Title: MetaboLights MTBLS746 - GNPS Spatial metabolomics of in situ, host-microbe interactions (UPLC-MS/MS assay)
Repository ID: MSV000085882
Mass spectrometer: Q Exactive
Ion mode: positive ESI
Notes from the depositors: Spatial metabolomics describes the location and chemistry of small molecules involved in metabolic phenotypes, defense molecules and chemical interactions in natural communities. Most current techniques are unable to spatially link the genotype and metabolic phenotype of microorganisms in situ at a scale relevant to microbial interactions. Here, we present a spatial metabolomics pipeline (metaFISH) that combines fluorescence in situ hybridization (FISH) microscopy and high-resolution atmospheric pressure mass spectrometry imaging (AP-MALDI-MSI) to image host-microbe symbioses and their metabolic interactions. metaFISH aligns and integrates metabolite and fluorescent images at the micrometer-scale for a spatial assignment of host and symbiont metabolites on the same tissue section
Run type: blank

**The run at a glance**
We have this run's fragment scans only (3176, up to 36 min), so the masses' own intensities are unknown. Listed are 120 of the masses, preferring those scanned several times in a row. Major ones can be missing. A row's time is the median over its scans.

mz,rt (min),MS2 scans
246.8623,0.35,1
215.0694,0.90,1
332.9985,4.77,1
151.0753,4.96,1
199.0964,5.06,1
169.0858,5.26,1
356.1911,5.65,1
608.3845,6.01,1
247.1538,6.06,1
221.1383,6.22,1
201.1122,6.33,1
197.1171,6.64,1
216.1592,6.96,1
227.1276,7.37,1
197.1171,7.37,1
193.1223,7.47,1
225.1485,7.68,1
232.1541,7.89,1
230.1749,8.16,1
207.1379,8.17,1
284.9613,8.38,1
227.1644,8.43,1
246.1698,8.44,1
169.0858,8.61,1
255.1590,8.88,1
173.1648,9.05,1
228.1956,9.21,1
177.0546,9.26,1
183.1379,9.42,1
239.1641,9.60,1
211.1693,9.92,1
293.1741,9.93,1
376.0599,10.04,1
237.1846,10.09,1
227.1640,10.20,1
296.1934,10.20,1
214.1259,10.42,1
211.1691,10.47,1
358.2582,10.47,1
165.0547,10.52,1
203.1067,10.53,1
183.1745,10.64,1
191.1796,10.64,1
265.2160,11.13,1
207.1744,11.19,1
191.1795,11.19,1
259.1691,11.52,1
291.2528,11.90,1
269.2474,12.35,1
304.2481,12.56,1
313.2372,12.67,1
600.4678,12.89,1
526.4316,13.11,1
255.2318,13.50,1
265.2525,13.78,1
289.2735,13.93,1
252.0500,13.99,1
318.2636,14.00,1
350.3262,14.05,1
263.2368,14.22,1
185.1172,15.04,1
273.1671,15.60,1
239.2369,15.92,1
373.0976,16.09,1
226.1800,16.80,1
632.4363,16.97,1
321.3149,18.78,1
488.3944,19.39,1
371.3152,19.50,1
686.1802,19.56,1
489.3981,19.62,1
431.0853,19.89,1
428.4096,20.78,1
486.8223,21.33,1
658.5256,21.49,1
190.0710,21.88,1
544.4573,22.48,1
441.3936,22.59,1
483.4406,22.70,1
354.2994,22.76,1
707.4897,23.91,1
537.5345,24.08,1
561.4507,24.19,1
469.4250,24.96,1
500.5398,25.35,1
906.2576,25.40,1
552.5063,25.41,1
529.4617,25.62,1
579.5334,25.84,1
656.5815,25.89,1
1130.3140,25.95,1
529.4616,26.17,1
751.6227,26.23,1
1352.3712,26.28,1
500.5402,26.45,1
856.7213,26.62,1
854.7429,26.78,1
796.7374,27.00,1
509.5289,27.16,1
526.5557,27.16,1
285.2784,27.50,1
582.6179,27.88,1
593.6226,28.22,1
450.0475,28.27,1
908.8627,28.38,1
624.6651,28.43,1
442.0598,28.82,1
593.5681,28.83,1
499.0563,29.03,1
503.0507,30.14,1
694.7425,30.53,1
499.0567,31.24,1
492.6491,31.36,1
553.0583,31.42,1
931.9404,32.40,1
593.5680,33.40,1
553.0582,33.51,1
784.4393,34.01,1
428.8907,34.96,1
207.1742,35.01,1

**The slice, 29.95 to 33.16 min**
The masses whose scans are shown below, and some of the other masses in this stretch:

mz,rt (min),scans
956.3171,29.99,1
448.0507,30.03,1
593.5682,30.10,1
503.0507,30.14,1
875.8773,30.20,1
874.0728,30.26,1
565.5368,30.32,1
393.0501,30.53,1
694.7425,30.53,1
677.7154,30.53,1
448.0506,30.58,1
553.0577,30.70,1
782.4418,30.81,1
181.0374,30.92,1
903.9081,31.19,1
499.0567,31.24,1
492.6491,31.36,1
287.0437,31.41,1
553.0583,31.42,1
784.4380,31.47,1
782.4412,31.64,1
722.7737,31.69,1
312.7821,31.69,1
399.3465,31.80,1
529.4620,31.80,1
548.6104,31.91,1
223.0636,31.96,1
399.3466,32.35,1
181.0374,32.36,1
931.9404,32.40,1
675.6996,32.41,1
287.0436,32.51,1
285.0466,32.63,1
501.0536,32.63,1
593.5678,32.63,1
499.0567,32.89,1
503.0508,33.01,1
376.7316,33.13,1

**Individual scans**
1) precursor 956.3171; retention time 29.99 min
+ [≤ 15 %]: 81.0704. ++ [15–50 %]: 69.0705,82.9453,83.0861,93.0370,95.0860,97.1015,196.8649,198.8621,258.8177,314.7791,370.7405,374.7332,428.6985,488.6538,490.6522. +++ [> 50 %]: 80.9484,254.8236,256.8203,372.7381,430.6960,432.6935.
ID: Small ions: 97.1015 C7H13+, 95.0860 C7H11+, 83.0861 C6H11+, 81.0704 C6H9+, 69.0705 C5H9+. No confident formula. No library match.

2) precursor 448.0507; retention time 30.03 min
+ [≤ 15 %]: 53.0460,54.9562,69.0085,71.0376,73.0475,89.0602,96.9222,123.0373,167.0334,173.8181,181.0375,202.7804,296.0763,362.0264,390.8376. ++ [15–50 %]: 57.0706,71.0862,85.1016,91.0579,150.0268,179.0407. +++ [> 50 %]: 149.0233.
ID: Small ions: 89.0602 C4H9O2+, 85.1016 C6H13+, 71.0862 C5H11+, 69.0085 C2HN2O+, 57.0706 C4H9+. No confident formula. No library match.

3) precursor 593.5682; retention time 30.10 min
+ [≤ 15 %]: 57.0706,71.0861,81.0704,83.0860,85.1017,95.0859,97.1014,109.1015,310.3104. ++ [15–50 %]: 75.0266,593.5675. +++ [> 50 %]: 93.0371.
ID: Small ions: 97.1014 C7H13+, 95.0859 C7H11+, 83.0860 C6H11+, 81.0704 C6H9+, 71.0861 C5H11+, 57.0706 C4H9+. Formula candidates: C39H77OS+, score 0.13. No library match.

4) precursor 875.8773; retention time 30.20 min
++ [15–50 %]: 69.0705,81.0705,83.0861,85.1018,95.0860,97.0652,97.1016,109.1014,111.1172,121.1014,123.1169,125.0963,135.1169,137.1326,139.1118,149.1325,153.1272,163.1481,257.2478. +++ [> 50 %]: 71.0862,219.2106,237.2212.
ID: Small ions: 163.1481 C12H19+, 149.1325 C11H17+, 137.1326 C10H17+, 135.1169 C10H15+, 125.0963 C8H13O+, 123.1169 C9H15+, 121.1014 C9H13+, 111.1172 C8H15+, 109.1014 C8H13+, 97.1016 C7H13+, 97.0652 C6H9O+, 95.0860 C7H11+, 85.1018 C6H13+, 83.0861 C6H11+, 81.0705 C6H9+, 71.0862 C5H11+, 69.0705 C5H9+. No confident formula. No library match.

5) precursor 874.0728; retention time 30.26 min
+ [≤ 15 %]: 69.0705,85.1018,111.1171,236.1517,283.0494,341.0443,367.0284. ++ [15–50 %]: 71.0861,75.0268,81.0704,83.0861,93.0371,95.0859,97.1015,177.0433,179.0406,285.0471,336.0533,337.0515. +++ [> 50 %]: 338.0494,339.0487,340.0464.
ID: Small ions: 111.1171 C8H15+, 97.1015 C7H13+, 95.0859 C7H11+, 85.1018 C6H13+, 83.0861 C6H11+, 81.0704 C6H9+, 71.0861 C5H11+, 69.0705 C5H9+. No confident formula. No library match.

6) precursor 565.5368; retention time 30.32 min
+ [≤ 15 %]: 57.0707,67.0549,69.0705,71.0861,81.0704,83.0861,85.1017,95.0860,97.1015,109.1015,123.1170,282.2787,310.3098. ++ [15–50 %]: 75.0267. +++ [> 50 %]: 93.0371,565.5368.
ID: Formula only (level 4): C37H72OS, [M+H]+.
Fragment ions: m/z 57.0707 C4H9+; m/z 69.0705 C5H9+; m/z 71.0861 C5H11+; m/z 75.0267 C3H7S+; m/z 81.0704 C6H9+; m/z 83.0861 C6H11+; m/z 85.1017 C6H13+; m/z 93.0371 C3H9OS+; m/z 95.0860 C7H11+; m/z 97.1015 C7H13+; m/z 109.1015 C8H13+; m/z 565.5368 C37H73OS+ (precursor)

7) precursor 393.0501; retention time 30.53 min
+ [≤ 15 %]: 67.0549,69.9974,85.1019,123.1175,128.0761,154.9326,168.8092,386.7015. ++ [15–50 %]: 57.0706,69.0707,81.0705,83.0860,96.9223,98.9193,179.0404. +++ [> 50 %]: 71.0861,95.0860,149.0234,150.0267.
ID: Small ions: 123.1175 C9H15+, 95.0860 C7H11+, 85.1019 C6H13+, 83.0860 C6H11+, 81.0705 C6H9+, 71.0861 C5H11+, 69.0707 C5H9+, 67.0549 C5H7+, 57.0706 C4H9+. No confident formula. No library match.

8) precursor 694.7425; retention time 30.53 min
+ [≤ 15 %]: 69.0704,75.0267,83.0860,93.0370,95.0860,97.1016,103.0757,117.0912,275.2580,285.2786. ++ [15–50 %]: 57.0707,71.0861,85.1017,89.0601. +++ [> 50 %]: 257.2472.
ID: C46H96NO2+; most likely C46H92O2 as [M+NH4]+. No structure assigned. (p = 0.97). Class: Fatty Acyls.
Possible structures for C46H92O2 [M+NH4]+ (probability): CCCCCCCCCCCCCCCC(=O)OCC(CCCCCCCCCCCCCC)CCCCCCCCCCCCCC (in silico): 0.07; Triacontyl palmitate, CCCCCCCCCCCCCCCCCCCCCCCCCCCCCCOC(=O)CCCCCCCCCCCCCCC: 0.07; something else: 0.86
Fragment ions: m/z 57.0707 C4H9+; m/z 69.0704 C5H9+; m/z 71.0861 C5H11+; m/z 85.1017 C6H13+; m/z 95.0860 C7H11+; m/z 97.1016 C7H13+; m/z 103.0757 C5H11O2+; m/z 117.0912 C6H13O2+; m/z 257.2472 C16H33O2+; m/z 285.2786 C18H37O2+

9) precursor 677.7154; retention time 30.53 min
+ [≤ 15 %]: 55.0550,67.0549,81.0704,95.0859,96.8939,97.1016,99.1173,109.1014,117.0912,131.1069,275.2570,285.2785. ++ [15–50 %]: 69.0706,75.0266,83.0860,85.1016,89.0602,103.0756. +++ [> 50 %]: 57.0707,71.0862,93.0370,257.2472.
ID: Comes out with scan 8, and the two masses fit one molecule, C46H92O2, as [M+NH4]+ there and [M+H]+ here. The ion is then C46H93O2+.
Fragment ions: m/z 55.0550 C4H7+; m/z 57.0707 C4H9+; m/z 69.0706 C5H9+; m/z 71.0862 C5H11+; m/z 81.0704 C6H9+; m/z 83.0860 C6H11+; m/z 85.1016 C6H13+; m/z 95.0859 C7H11+; m/z 97.1016 C7H13+; m/z 99.1173 C7H15+; m/z 103.0756 C5H11O2+; m/z 109.1014 C8H13+; m/z 117.0912 C6H13O2+; m/z 257.2472 C16H33O2+; m/z 285.2785 C18H37O2+

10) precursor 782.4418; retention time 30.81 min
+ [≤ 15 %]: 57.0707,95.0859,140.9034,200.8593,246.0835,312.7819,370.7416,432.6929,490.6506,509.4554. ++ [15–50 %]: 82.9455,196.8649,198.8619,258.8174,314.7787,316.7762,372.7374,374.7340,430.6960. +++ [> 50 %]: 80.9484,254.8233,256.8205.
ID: Small ions: 95.0859 C7H11+, 57.0707 C4H9+. No confident formula. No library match.

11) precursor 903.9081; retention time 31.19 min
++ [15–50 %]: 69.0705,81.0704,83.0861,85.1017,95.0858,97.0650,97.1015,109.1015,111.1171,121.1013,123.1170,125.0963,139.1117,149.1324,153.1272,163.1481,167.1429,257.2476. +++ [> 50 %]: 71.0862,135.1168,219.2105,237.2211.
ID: Small ions: 163.1481 C12H19+, 149.1324 C11H17+, 135.1168 C10H15+, 125.0963 C8H13O+, 123.1170 C9H15+, 121.1013 C9H13+, 111.1171 C8H15+, 109.1015 C8H13+, 97.1015 C7H13+, 97.0650 C6H9O+, 95.0858 C7H11+, 85.1017 C6H13+, 83.0861 C6H11+, 81.0704 C6H9+, 71.0862 C5H11+, 69.0705 C5H9+. No confident formula. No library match.

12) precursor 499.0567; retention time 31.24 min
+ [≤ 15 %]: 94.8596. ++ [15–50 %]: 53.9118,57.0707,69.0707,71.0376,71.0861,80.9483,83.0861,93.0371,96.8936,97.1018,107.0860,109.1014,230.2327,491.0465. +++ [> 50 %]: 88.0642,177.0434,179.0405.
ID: Small ions: 109.1014 C8H13+, 107.0860 C8H11+, 97.1018 C7H13+, 83.0861 C6H11+, 71.0861 C5H11+, 69.0707 C5H9+, 57.0707 C4H9+. No confident formula. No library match.

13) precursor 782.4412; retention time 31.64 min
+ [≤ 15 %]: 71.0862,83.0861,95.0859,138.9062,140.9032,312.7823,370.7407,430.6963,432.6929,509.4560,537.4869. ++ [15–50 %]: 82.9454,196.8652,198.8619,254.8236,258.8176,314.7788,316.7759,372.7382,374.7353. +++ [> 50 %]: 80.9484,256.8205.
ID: Small ions: 95.0859 C7H11+, 83.0861 C6H11+. No confident formula. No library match.

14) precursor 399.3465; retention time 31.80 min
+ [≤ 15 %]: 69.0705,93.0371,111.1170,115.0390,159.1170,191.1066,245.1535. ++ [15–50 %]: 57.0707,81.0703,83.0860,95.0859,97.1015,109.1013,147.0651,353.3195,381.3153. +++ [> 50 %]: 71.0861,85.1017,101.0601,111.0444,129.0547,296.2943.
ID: C24H47O4+; most likely C24H46O4 as [M+H]+. No structure assigned. (p = 0.94). Class: Fatty Acyls.
Possible structures for C24H46O4 [M+H]+ (probability): bis(7-methyloctyl) hexanedioate, CC(C)CCCCCCOC(=O)CCCCC(=O)OCCCCCCC(C)C: 0.16; dinonyl hexanedioate, CCCCCCCCCOC(=O)CCCCC(=O)OCCCCCCCCC: 0.03; something else: 0.81
Fragment ions: m/z 57.0707 C4H9+; m/z 69.0705 C5H9+; m/z 71.0861 C5H11+; m/z 81.0703 C6H9+; m/z 83.0860 C6H11+; m/z 85.1017 C6H13+; m/z 95.0859 C7H11+; m/z 97.1015 C7H13+; m/z 101.0601 C5H9O2+; m/z 109.1013 C8H13+; m/z 111.0444 C6H7O2+; m/z 111.1170 C8H15+; m/z 115.0390 C5H7O3+; m/z 129.0547 C6H9O3+; m/z 147.0651 C6H11O4+; m/z 159.1170 C12H15+

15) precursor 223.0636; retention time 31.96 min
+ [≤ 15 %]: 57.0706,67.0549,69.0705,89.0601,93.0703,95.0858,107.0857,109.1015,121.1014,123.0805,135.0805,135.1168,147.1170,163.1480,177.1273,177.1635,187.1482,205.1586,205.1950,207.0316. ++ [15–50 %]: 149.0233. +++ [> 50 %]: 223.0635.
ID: Small ions: 107.0857 C8H11+, 95.0858 C7H11+, 93.0703 C7H9+, 89.0601 C4H9O2+, 69.0705 C5H9+, 67.0549 C5H7+, 57.0706 C4H9+. No confident formula. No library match.

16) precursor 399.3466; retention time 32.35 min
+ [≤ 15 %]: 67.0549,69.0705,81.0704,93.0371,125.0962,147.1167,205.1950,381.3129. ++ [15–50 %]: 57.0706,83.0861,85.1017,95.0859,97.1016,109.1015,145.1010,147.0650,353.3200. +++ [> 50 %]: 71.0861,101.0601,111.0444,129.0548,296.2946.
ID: C24H47O4+; most likely C24H46O4 as [M+H]+. No structure assigned. (p = 0.98). Class: Fatty Acyls.
Possible structures for C24H46O4 [M+H]+ (probability): 6-(16-methylheptadecoxy)-6-oxohexanoic acid, CC(C)CCCCCCCCCCCCCCCOC(=O)CCCCC(=O)O: 0.18; 6-octadecoxy-6-oxohexanoic acid, CCCCCCCCCCCCCCCCCCOC(=O)CCCCC(=O)O: 0.08; 1-O-[(3R)-3-ethylheptyl] 6-O-(3-propylhexyl) hexanedioate, CCCCC(CC)CCOC(=O)CCCCC(=O)OCCC(CCC)CCC: 0.04; bis(7-methyloctyl) hexanedioate, CC(C)CCCCCCOC(=O)CCCCC(=O)OCCCCCCC(C)C: 0.03; something else: 0.67
Fragment ions: m/z 57.0706 C4H9+; m/z 67.0549 C5H7+; m/z 69.0705 C5H9+; m/z 71.0861 C5H11+; m/z 81.0704 C6H9+; m/z 83.0861 C6H11+; m/z 85.1017 C6H13+; m/z 95.0859 C7H11+; m/z 97.1016 C7H13+; m/z 101.0601 C5H9O2+; m/z 109.1015 C8H13+; m/z 111.0444 C6H7O2+; m/z 125.0962 C8H13O+; m/z 129.0548 C6H9O3+; m/z 145.1010 C11H13+; m/z 147.0650 C6H11O4+; m/z 147.1167 C11H15+; m/z 205.1950 C15H25+

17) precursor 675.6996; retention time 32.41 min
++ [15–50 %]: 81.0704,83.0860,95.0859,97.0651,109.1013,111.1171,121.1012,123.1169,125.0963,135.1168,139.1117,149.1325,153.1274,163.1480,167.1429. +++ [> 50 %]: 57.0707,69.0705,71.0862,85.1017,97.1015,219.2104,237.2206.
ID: Formula candidates: C46H91O2+, score 0.75. Top candidate: [M+H]+ of C46H90O2. Under C46H91O2+: assigned product ions: 219.2104 C16H27+, 167.1429 C11H19O+, 163.1480 C12H19+, 153.1274 C10H17O+, 149.1325 C11H17+, 139.1117 C9H15O+, 135.1168 C10H15+, 125.0963 C8H13O+, 123.1169 C9H15+, 121.1012 C9H13+, 111.1171 C8H15+, 109.1013 C8H13+, 97.1015 C7H13+, 97.0651 C6H9O+, 95.0859 C7H11+, 85.1017 C6H13+, 83.0860 C6H11+, 81.0704 C6H9+, 71.0862 C5H11+, 69.0705 C5H9+, 57.0707 C4H9+. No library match.

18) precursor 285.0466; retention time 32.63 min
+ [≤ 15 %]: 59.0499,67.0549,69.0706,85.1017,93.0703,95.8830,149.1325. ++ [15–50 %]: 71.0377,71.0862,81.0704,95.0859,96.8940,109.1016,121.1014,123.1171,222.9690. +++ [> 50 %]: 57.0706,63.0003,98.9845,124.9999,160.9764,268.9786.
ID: Small ions: 81.0704 C6H9+, 71.0862 C5H11+, 69.0706 C5H9+, 67.0549 C5H7+, 59.0499 C3H7O+, 57.0706 C4H9+. No confident formula. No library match.

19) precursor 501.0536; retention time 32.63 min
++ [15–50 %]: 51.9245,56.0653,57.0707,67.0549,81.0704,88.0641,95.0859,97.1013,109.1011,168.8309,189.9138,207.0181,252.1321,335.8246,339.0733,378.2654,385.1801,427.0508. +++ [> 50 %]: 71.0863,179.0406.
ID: Small ions: 109.1011 C8H13+, 97.1013 C7H13+, 95.0859 C7H11+, 81.0704 C6H9+, 71.0863 C5H11+, 67.0549 C5H7+, 57.0707 C4H9+. No confident formula. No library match.

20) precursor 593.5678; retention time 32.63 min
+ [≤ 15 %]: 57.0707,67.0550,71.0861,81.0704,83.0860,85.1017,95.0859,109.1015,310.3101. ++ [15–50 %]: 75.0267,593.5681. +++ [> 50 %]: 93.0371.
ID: Small ions: 109.1015 C8H13+, 95.0859 C7H11+, 85.1017 C6H13+, 83.0860 C6H11+, 81.0704 C6H9+, 71.0861 C5H11+, 67.0550 C5H7+, 57.0707 C4H9+. Formula candidates: C39H77OS+, score 0.37. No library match.

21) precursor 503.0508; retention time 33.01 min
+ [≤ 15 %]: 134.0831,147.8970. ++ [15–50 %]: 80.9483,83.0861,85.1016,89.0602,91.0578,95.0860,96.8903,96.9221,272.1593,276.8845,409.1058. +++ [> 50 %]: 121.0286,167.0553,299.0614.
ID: Small ions: 95.0860 C7H11+, 89.0602 C4H9O2+, 85.1016 C6H13+, 83.0861 C6H11+. No confident formula. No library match.

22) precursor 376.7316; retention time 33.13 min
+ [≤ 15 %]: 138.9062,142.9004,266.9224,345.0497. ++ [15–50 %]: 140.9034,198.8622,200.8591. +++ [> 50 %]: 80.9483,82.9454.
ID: Likely inorganic or metal-containing ion. (p = 0.80)

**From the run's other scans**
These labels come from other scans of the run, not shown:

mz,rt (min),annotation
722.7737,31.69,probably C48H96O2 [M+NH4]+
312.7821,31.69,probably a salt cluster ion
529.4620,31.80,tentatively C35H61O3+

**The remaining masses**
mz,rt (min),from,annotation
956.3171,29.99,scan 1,unlabelled
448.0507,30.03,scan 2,unlabelled
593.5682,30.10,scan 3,unlabelled
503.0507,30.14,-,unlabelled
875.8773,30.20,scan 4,unlabelled
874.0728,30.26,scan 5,unlabelled
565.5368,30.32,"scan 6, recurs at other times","probably C37H72OS [M+H]+ (perhaps background, or a peak's tail)"
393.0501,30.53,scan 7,unlabelled
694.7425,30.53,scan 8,probably C46H92O2 [M+NH4]+
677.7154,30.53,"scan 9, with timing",probably [M+H]+ of the molecule that gives 694.7425 (C46H92O2)
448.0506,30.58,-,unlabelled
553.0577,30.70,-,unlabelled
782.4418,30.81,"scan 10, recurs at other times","unlabelled (perhaps background, or a peak's tail)"
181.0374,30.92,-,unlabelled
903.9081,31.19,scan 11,unlabelled
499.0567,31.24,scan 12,unlabelled
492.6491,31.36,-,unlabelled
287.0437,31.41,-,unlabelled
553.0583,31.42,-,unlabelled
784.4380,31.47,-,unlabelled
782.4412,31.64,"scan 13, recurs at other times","unlabelled (perhaps background, or a peak's tail)"
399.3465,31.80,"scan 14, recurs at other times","probably C24H46O4 [M+H]+ (perhaps background, or a peak's tail)"
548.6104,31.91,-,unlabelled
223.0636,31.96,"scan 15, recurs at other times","unlabelled (perhaps background, or a peak's tail)"
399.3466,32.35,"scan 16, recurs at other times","probably C24H46O4 [M+H]+ (perhaps background, or a peak's tail)"
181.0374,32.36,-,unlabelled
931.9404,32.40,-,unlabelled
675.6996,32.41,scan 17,unlabelled
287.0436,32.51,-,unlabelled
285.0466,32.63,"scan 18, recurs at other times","unlabelled (perhaps background, or a peak's tail)"
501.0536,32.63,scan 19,unlabelled
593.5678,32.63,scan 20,unlabelled
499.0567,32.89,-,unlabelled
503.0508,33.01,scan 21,unlabelled
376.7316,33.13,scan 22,probably an inorganic or metal-containing ion

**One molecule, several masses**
- At 30.53 min, 2 masses probably come from one molecule, C46H92O2: 694.7425 [M+NH4]+ and 677.7154 [M+H]+.